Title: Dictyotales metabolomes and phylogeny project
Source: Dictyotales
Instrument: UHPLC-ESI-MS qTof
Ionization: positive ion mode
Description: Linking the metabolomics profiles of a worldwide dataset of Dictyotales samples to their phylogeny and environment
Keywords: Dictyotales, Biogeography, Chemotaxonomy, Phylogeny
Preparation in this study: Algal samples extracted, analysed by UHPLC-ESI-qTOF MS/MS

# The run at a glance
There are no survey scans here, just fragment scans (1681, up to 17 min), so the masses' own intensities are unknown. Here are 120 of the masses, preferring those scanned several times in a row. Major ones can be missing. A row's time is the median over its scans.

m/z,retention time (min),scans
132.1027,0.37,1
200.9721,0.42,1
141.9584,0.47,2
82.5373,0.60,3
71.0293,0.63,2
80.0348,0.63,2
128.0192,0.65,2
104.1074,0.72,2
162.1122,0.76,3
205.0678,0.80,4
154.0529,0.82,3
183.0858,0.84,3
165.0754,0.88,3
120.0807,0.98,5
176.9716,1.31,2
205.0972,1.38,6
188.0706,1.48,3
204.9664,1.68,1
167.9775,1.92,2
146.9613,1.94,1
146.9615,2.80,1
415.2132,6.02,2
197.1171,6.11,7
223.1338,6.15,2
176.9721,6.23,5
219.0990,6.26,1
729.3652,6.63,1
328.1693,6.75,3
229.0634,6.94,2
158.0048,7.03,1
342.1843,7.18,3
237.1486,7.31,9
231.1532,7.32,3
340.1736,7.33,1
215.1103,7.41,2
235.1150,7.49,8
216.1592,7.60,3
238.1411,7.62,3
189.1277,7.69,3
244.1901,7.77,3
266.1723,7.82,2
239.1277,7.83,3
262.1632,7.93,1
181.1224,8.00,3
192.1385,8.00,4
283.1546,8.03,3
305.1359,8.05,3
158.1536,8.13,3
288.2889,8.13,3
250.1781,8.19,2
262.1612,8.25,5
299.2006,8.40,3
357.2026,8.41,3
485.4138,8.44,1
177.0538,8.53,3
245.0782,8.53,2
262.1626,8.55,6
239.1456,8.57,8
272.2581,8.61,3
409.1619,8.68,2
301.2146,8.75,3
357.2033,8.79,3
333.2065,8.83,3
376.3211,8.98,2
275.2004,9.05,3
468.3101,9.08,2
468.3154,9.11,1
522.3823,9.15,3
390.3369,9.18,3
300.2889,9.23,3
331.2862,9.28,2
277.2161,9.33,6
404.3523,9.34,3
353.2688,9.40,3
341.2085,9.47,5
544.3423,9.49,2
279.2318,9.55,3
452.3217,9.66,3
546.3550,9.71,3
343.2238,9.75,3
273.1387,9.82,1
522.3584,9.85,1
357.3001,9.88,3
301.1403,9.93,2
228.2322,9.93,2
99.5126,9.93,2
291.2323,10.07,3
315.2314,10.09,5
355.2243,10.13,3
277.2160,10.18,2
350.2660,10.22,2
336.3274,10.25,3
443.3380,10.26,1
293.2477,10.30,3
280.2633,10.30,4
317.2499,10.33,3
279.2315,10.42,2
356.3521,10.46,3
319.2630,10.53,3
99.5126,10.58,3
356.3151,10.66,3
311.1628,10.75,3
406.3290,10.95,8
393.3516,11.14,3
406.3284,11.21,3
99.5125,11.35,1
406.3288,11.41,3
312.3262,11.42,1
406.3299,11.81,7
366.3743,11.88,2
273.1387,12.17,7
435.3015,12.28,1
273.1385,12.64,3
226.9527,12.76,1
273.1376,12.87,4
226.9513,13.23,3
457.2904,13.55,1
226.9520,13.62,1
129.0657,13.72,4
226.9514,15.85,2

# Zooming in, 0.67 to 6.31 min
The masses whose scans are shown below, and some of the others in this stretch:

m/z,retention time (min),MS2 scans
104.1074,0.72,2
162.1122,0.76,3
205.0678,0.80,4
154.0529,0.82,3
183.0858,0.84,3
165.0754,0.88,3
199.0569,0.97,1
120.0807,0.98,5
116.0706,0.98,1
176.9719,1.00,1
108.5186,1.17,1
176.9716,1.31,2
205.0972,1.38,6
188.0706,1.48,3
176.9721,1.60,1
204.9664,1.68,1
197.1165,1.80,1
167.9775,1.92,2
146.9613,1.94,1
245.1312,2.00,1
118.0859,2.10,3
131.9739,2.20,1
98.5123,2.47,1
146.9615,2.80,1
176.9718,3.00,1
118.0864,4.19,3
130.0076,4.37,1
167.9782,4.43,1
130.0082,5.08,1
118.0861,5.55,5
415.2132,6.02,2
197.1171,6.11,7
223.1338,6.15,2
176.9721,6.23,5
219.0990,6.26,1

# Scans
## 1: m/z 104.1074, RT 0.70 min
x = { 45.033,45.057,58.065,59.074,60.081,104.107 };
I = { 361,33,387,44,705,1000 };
Composition C5H14NO+; not identified further. Class: Organonitrogen compounds.
Peak assignments: 45.033 = C2H5O+ (loss of C3H9N); 58.065 = C3H8N+ (loss of C2H6O); 60.081 = C3H10N+ (loss of C2H4O); 104.107 = C5H14NO+ (precursor)

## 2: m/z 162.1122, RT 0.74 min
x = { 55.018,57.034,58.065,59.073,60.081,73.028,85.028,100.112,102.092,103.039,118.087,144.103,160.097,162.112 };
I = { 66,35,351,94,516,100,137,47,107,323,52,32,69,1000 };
[M+H]+ of C7H15NO3. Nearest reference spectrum Carnitine, C[N+](C)(C)CC(O)CC(=O)[O-]; the fit is partial, so an isomer is as likely. (Organic nitrogen compounds / Organonitrogen compounds).
Peak assignments: 57.034 = C3H5O+ (loss of C4H11NO2); 58.065 = C3H8N+ (loss of C4H8O3); 60.081 = C3H10N+ (loss of C4H6O3); 85.028 = C4H5O2+; 102.092 = C5H12NO+ (loss of C2H4O2); 103.039 = C4H7O3+ (loss of C3H9N); 162.112 = C7H16NO3+ (precursor)

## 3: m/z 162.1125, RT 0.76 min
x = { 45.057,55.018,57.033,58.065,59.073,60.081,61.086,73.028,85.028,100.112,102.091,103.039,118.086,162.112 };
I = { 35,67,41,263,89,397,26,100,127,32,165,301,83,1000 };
Composition C7H16NO3+; not identified further.
Peak assignments: 55.018 = C3H3O+; 57.033 = C3H5O+ (loss of C4H11NO2); 58.065 = C3H8N+ (loss of C4H8O3); 60.081 = C3H10N+ (loss of C4H6O3); 73.028 = C3H5O2+ (loss of C4H11NO); 85.028 = C4H5O2+; 100.112 = C6H14N+ (loss of CH2O3); 102.091 = C5H12NO+ (loss of C2H4O2); 103.039 = C4H7O3+ (loss of C3H9N); 118.086 = C5H12NO2+ (loss of C2H4O); 162.112 = C7H16NO3+ (precursor)

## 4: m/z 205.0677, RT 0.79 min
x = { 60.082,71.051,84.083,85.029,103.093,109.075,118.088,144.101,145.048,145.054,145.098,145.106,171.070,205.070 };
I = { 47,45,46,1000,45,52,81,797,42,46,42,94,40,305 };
C6H14NaO6+; most likely C6H14O6 as [M+Na]+. No structure assigned. Another ion of the same compound would help confirm this.
Peak assignments: 85.029 = C4H5O2+; 145.048 = C4H10NaO4+ (loss of C2H4O2); 205.070 = C6H14NaO6+ (precursor)

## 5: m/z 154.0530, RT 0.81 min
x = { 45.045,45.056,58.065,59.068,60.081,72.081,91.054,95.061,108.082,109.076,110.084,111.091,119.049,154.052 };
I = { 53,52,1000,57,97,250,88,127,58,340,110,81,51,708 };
C4H12NO3S+; most likely C4H11NO3S as [M+H]+. No structure assigned. Class: Organic sulfonic acids and derivatives.
Peak assignments: 58.065 = C3H8N+ (loss of CH4O3S); 60.081 = C3H10N+ (loss of CH2O3S); 72.081 = C4H10N+ (loss of H2O3S); 154.052 = C4H12NO3S+ (precursor)
Chance of each structure for C4H11NO3S [M+H]+: 2-(ethylamino)ethanesulfonic acid, CCNCCS(=O)(=O)O (0.23); 2-(Dimethylamino)ethanesulfonic acid, CN(C)CCS(=O)(=O)O (0.13); not listed (0.64)

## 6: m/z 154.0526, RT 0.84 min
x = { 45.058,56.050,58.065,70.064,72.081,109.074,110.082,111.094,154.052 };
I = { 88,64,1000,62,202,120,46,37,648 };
C4H12NO3S+; most likely C4H11NO3S as [M+H]+. No structure assigned. This scan alone may not settle the call.
Peak assignments: 56.050 = C3H6N+; 58.065 = C3H8N+ (loss of CH4O3S); 70.064 = C4H8N+; 72.081 = C4H10N+ (loss of H2O3S); 154.052 = C4H12NO3S+ (precursor)
Chance of each structure for C4H11NO3S [M+H]+: 2-(ethylamino)ethanesulfonic acid, CCNCCS(=O)(=O)O (0.20); 2-(Dimethylamino)ethanesulfonic acid, CN(C)CCS(=O)(=O)O (0.12); not listed (0.68)

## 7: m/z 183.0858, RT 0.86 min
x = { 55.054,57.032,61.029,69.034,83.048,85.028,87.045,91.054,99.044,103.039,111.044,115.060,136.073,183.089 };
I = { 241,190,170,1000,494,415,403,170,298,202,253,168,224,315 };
Elutes with scan 4, and together they fit one molecule, C6H14O6, as [M+Na]+ there and [M+H]+ here. [M+H]+ of C6H14O6; a weak lead is Mannitol, OCC(O)C(O)C(O)C(O)CO or something close to it.
Peak assignments: 55.054 = C4H7+; 61.029 = C2H5O2+ (loss of C4H10O4); 69.034 = C4H5O+; 83.048 = C5H7O+; 85.028 = C4H5O2+; 87.045 = C4H7O2+; 99.044 = C5H7O2+; 103.039 = C4H7O3+; 111.044 = C6H7O2+; 183.089 = C6H15O6+ (precursor)

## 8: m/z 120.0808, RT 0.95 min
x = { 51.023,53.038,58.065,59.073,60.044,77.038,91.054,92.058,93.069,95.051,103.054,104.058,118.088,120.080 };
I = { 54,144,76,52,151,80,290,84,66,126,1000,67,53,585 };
Composition C8H10N+; not identified further.
Peak assignments: 51.023 = C4H3+ (loss of C4H7N); 53.038 = C4H5+ (loss of C4H5N); 77.038 = C6H5+ (loss of C2H5N); 91.054 = C7H7+ (loss of CH3N); 103.054 = C8H7+ (loss of NH3); 120.080 = C8H10N+ (precursor)

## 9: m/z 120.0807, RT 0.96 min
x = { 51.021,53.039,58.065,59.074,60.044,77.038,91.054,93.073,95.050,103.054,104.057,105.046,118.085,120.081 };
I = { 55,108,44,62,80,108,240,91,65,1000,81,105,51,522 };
Composition C8H10N+; not identified further.
Peak assignments: 53.039 = C4H5+ (loss of C4H5N); 77.038 = C6H5+ (loss of C2H5N); 91.054 = C7H7+ (loss of CH3N); 103.054 = C8H7+ (loss of NH3); 120.081 = C8H10N+ (precursor)

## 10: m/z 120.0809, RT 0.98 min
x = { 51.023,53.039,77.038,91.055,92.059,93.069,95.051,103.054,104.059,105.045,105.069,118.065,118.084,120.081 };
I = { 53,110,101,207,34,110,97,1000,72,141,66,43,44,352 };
Composition C8H10N+; not identified further.
Peak assignments: 51.023 = C4H3+ (loss of C4H7N); 53.039 = C4H5+ (loss of C4H5N); 77.038 = C6H5+ (loss of C2H5N); 91.055 = C7H7+ (loss of CH3N); 103.054 = C8H7+ (loss of NH3); 120.081 = C8H10N+ (precursor)

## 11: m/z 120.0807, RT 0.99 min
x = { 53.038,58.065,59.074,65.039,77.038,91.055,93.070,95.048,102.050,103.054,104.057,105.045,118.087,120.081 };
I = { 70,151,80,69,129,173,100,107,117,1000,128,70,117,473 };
Composition C8H10N+; not identified further.
Peak assignments: 53.038 = C4H5+ (loss of C4H5N); 65.039 = C5H5+ (loss of C3H5N); 77.038 = C6H5+ (loss of C2H5N); 91.055 = C7H7+ (loss of CH3N); 93.070 = C7H9+ (loss of HCN); 103.054 = C8H7+ (loss of NH3); 120.081 = C8H10N+ (precursor)

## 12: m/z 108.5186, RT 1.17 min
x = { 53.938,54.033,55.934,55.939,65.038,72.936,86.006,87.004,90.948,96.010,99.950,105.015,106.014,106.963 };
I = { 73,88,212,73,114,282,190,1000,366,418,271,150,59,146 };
Unassigned.

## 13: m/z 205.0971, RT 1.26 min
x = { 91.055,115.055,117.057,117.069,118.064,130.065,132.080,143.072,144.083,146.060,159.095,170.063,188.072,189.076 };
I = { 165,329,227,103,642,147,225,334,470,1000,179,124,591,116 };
Putatively Tryptophan (C11H12N2O2, [M+H]+): NC(Cc1c[nH]c2ccccc12)C(=O)O. Compound class: Indoles and derivatives.
Peak assignments: 91.055 = C7H7+ (loss of C4H6N2O2); 115.055 = C9H7+ (loss of C2H6N2O2); 117.057 = C8H7N+•; 118.064 = C8H8N+ (loss of C3H5NO2); 130.065 = C9H8N+ indolylmethyl (quinolinium); 132.080 = C9H10N+ (loss of C2H3NO2); 143.072 = C10H9N+•; 146.060 = C9H8NO+ (loss of C2H5NO)

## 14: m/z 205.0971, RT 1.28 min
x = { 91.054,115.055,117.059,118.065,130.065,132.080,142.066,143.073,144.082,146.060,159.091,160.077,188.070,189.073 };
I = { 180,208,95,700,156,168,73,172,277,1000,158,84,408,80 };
Level 2: Tryptophan | C11H12N2O2 | [M+H]+ | NC(Cc1c[nH]c2ccccc12)C(=O)O. Belongs to Organoheterocyclic compounds > Indoles and derivatives.
Peak assignments: 91.054 = C7H7+ (loss of C4H6N2O2); 115.055 = C9H7+ (loss of C2H6N2O2); 118.065 = C8H8N+ (loss of C3H5NO2); 130.065 = C9H8N+ indolylmethyl (quinolinium); 132.080 = C9H10N+ (loss of C2H3NO2); 143.073 = C10H9N+•; 146.060 = C9H8NO+ (loss of C2H5NO); 159.091 = C10H11N2+ tryptophan immonium

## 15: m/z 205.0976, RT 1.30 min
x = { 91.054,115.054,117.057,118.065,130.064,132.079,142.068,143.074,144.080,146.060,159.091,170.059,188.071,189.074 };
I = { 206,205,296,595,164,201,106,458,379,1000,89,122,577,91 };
[M+H]+, C11H12N2O2, NC(Cc1c[nH]c2ccccc12)C(=O)O, Tryptophan [level 2] A positional isomer or stereoisomer could give the same spectrum. Compound class: Indoles and derivatives.
Peak assignments: 91.054 = C7H7+ (loss of C4H6N2O2); 115.054 = C9H7+ (loss of C2H6N2O2); 117.057 = C8H7N+•; 118.065 = C8H8N+ (loss of C3H5NO2); 130.064 = C9H8N+ indolylmethyl (quinolinium); 143.074 = C10H9N+•; 144.080 = C10H10N+ (loss of CH3NO2); 146.060 = C9H8NO+ (loss of C2H5NO); 188.071 = C11H10NO2+ (loss of NH3)

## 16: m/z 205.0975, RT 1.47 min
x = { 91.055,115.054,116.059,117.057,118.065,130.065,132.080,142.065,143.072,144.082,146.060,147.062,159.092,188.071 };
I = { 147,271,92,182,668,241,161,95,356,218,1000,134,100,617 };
C11H12N2O2, seen as [M+H]+. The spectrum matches Tryptophan, NC(Cc1c[nH]c2ccccc12)C(=O)O (MSI level 2). Compound class: Indoles and derivatives.
Peak assignments: 91.055 = C7H7+ (loss of C4H6N2O2); 115.054 = C9H7+ (loss of C2H6N2O2); 117.057 = C8H7N+•; 118.065 = C8H8N+ (loss of C3H5NO2); 130.065 = C9H8N+ indolylmethyl (quinolinium); 132.080 = C9H10N+ (loss of C2H3NO2); 142.065 = C10H8N+ (loss of CH5NO2); 143.072 = C10H9N+•; 144.082 = C10H10N+ (loss of CH3NO2); 146.060 = C9H8NO+ (loss of C2H5NO); 159.092 = C10H11N2+ tryptophan immonium; 188.071 = C11H10NO2+ (loss of NH3)

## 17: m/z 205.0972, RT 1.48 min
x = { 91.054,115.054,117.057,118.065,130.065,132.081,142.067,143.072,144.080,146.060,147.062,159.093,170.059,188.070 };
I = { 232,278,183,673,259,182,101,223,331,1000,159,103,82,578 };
[M+H]+, C11H12N2O2, c1[nH]c2ccccc2c1CC(N)C(=O)O, Tryptophan [level 2]. Class: Indoles and derivatives.
Peak assignments: 91.054 = C7H7+ (loss of C4H6N2O2); 115.054 = C9H7+ (loss of C2H6N2O2); 117.057 = C8H7N+•; 118.065 = C8H8N+ (loss of C3H5NO2); 130.065 = C9H8N+ indolylmethyl (quinolinium); 132.081 = C9H10N+ (loss of C2H3NO2); 144.080 = C10H10N+ (loss of CH3NO2); 146.060 = C9H8NO+ (loss of C2H5NO); 159.093 = C10H11N2+ tryptophan immonium; 170.059 = C11H8NO+ (loss of H2O + NH3); 188.070 = C11H10NO2+ (loss of NH3)

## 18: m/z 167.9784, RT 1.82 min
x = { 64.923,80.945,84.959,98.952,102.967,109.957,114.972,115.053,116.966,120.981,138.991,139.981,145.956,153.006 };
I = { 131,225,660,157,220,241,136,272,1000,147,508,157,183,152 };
No annotation.

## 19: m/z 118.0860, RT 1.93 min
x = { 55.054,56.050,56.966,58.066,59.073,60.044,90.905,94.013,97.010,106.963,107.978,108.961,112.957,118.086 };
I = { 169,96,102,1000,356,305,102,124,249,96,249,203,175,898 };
Composition C5H12NO2+; not identified further. Class: Carboxylic acids and derivatives.
Peak assignments: 55.054 = C4H7+ (loss of CH5NO2); 56.050 = C3H6N+ (loss of C2H6O2); 58.066 = C3H8N+ (loss of C2H4O2); 60.044 = C2H6NO+ (loss of C3H6O); 118.086 = C5H12NO2+ (precursor)

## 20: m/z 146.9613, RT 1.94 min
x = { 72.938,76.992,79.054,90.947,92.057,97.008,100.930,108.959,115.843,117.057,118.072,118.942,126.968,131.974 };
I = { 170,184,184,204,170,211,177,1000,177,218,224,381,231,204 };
Unassigned.

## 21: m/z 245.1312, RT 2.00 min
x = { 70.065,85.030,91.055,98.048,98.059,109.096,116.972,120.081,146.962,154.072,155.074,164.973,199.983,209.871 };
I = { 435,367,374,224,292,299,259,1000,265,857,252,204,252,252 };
By mass alone: 70.065 C4H8N+.

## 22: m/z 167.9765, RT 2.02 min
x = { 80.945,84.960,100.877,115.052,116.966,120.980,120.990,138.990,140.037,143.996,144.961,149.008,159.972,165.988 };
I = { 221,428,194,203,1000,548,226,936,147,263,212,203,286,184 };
Reads as inorganic or metal-containing ion.

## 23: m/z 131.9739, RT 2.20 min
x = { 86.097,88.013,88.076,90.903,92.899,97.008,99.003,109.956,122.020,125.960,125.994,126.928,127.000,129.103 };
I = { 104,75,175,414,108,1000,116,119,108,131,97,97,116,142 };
Unknown.

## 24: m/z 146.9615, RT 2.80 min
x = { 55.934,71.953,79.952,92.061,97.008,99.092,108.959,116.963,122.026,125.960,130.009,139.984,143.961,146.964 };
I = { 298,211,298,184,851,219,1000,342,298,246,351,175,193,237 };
No confident match or formula.

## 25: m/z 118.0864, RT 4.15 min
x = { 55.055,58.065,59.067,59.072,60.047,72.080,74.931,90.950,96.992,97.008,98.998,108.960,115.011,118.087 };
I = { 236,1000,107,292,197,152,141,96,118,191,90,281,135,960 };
Composition C5H12NO2+; not identified further.
Peak assignments: 55.055 = C4H7+ (loss of CH5NO2); 58.065 = C3H8N+ (loss of C2H4O2); 72.080 = C4H10N+ (loss of CH2O2); 118.087 = C5H12NO2+ (precursor)

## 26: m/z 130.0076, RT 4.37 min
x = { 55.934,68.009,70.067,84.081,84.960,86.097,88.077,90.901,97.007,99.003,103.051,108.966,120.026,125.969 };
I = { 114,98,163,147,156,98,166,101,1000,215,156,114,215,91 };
Unassigned.

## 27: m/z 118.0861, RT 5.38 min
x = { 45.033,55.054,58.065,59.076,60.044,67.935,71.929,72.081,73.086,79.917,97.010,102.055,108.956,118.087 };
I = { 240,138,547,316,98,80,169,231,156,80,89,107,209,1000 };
Composition C5H12NO2+; not identified further. Class: Carboxylic acids and derivatives.
Peak assignments: 45.033 = C2H5O+ (loss of C3H7NO); 55.054 = C4H7+ (loss of CH5NO2); 58.065 = C3H8N+ (loss of C2H4O2); 60.044 = C2H6NO+ (loss of C3H6O); 72.081 = C4H10N+ (loss of CH2O2); 102.055 = C4H8NO2+ (loss of CH4); 118.087 = C5H12NO2+ (precursor)

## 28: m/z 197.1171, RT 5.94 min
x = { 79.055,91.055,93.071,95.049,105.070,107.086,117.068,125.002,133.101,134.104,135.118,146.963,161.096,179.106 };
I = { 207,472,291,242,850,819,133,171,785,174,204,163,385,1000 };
C11H17O3+; most likely C11H16O3 as [M+H]+. No structure assigned.
Peak assignments: 79.055 = C6H7+ (loss of C5H10O3); 91.055 = C7H7+ (loss of C4H10O3); 93.071 = C7H9+ (loss of C4H8O3); 95.049 = C6H7O+ (loss of C5H10O2); 105.070 = C8H9+ (loss of C3H8O3); 107.086 = C8H11+ (loss of C3H6O3); 133.101 = C10H13+ (loss of CH2O2 + H2O); 161.096 = C11H13O+ (loss of 2 H2O); 179.106 = C11H15O2+ (loss of H2O)
Chance of each structure for C11H16O3 [M+H]+: Loliolide, CC1(C)CC(O)CC2(C)OC(=O)C=C12 (0.48); 2-hydroxy-8-methyl-10-oxatricyclo[5.4.0.04,8]undecan-9-one, CC12C(=O)OCC3C(O)CC1CCC32 (0.08); 8-hydroxy-5,5-dimethyl-4-oxatricyclo[5.2.1.02,6]decan-3-one, CC1(C)OC(=O)C2C3CC(O)C(C3)C21 (0.06); CC(C)(O)C1C2CC3OC(=O)C1C3C2 (0.03); not listed (0.35)

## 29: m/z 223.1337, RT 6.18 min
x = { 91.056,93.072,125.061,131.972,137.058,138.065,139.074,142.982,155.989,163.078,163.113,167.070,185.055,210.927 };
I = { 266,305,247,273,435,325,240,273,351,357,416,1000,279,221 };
Mass differences fit C2H4O2 to 163.113.

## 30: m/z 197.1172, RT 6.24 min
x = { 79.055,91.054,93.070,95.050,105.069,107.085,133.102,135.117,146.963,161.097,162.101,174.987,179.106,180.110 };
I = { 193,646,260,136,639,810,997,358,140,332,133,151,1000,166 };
Tentative: Loliolide (C11H16O3, [M+H]+), CC1(C)CC(O)CC2(C)OC(=O)C=C12, or a close isomer. (Organoheterocyclic compounds > Benzofurans).
Peak assignments: 79.055 = C6H7+ (loss of C5H10O3); 91.054 = C7H7+ (loss of C4H10O3); 93.070 = C7H9+ (loss of C4H8O3); 95.050 = C6H7O+ (loss of C5H10O2); 105.069 = C8H9+ (loss of C3H8O3); 107.085 = C8H11+ (loss of C3H6O3); 133.102 = C10H13+ (loss of CH2O2 + H2O); 135.117 = C10H15+ (loss of CH2O3); 161.097 = C11H13O+ (loss of 2 H2O); 179.106 = C11H15O2+ (loss of H2O)

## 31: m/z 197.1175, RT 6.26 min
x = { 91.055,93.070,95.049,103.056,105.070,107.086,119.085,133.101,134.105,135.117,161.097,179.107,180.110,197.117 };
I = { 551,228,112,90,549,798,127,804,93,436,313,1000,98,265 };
Neutral formula C11H16O3 ([M+H]+); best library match Loliolide, SMILES CC1(C)CC(O)CC2(C)OC(=O)C=C12. Isomers are not excluded. (Benzofurans).
Peak assignments: 91.055 = C7H7+ (loss of C4H10O3); 93.070 = C7H9+ (loss of C4H8O3); 95.049 = C6H7O+ (loss of C5H10O2); 105.070 = C8H9+ (loss of C3H8O3); 107.086 = C8H11+ (loss of C3H6O3); 119.085 = C9H11+ (loss of C2H6O3); 133.101 = C10H13+ (loss of CH2O2 + H2O); 135.117 = C10H15+ (loss of CH2O3); 161.097 = C11H13O+ (loss of 2 H2O); 179.107 = C11H15O2+ (loss of H2O); 197.117 = C11H17O3+ (precursor)

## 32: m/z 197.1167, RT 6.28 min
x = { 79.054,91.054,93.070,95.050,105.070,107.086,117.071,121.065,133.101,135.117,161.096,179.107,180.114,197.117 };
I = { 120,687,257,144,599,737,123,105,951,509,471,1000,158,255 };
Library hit: Loliolide; C11H16O3; [M+H]+; CC1(C)CC(O)CC2(C)OC(=O)C=C12. Isomers are not excluded. Belongs to Organoheterocyclic compounds / Benzofurans.
Peak assignments: 79.054 = C6H7+ (loss of C5H10O3); 91.054 = C7H7+ (loss of C4H10O3); 93.070 = C7H9+ (loss of C4H8O3); 95.050 = C6H7O+ (loss of C5H10O2); 105.070 = C8H9+ (loss of C3H8O3); 107.086 = C8H11+ (loss of C3H6O3); 117.071 = C9H9+; 121.065 = C8H9O+ (loss of C3H8O2); 133.101 = C10H13+ (loss of CH2O2 + H2O); 135.117 = C10H15+ (loss of CH2O3); 161.096 = C11H13O+ (loss of 2 H2O); 179.107 = C11H15O2+ (loss of H2O); 180.114 = C11H16O2+•; 197.117 = C11H17O3+ (precursor)

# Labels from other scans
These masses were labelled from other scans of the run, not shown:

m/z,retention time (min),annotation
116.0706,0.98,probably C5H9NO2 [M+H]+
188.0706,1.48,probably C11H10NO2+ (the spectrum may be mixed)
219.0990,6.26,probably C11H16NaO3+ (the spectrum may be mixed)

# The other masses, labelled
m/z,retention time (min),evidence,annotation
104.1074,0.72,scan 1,C5H14NO+
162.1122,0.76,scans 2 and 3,"tentatively Carnitine or an isomer, C7H15NO3 [M+H]+"
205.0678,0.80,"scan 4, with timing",probably [M+Na]+ of the molecule that gives 183.0858 (tentatively Mannitol or an isomer)
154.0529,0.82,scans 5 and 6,probably C4H11NO3S [M+H]+
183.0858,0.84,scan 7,"tentatively Mannitol or an isomer, C6H14O6 [M+H]+"
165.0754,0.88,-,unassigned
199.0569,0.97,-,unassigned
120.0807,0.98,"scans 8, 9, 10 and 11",C8H10N+
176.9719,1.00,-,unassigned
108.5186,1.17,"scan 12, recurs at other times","unassigned (perhaps background, or a peak's tail)"
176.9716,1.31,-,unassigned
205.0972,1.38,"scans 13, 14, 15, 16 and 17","putatively Tryptophan, C11H12N2O2 [M+H]+"
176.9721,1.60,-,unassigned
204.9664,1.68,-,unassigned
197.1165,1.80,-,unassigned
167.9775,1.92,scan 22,probably an inorganic or metal-containing ion
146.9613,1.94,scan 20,unassigned
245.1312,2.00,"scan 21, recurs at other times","unassigned (perhaps background, or a peak's tail)"
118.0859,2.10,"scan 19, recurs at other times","C5H12NO2+ (perhaps background, or a peak's tail)"
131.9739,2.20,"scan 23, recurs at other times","unassigned (perhaps background, or a peak's tail)"
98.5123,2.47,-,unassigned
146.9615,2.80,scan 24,unassigned
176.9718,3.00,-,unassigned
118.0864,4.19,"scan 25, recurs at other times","C5H12NO2+ (perhaps background, or a peak's tail)"
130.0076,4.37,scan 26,unassigned
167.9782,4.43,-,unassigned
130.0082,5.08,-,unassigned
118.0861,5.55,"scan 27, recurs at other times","C5H12NO2+ (perhaps background, or a peak's tail)"
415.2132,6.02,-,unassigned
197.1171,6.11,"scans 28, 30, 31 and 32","putatively Loliolide, C11H16O3 [M+H]+"
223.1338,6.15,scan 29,unassigned
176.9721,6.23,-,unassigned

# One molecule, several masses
- At 0.84 min, 2 masses probably come from one molecule, tentatively Mannitol or an isomer (C6H14O6): 183.0858 [M+H]+ and 205.0678 [M+Na]+.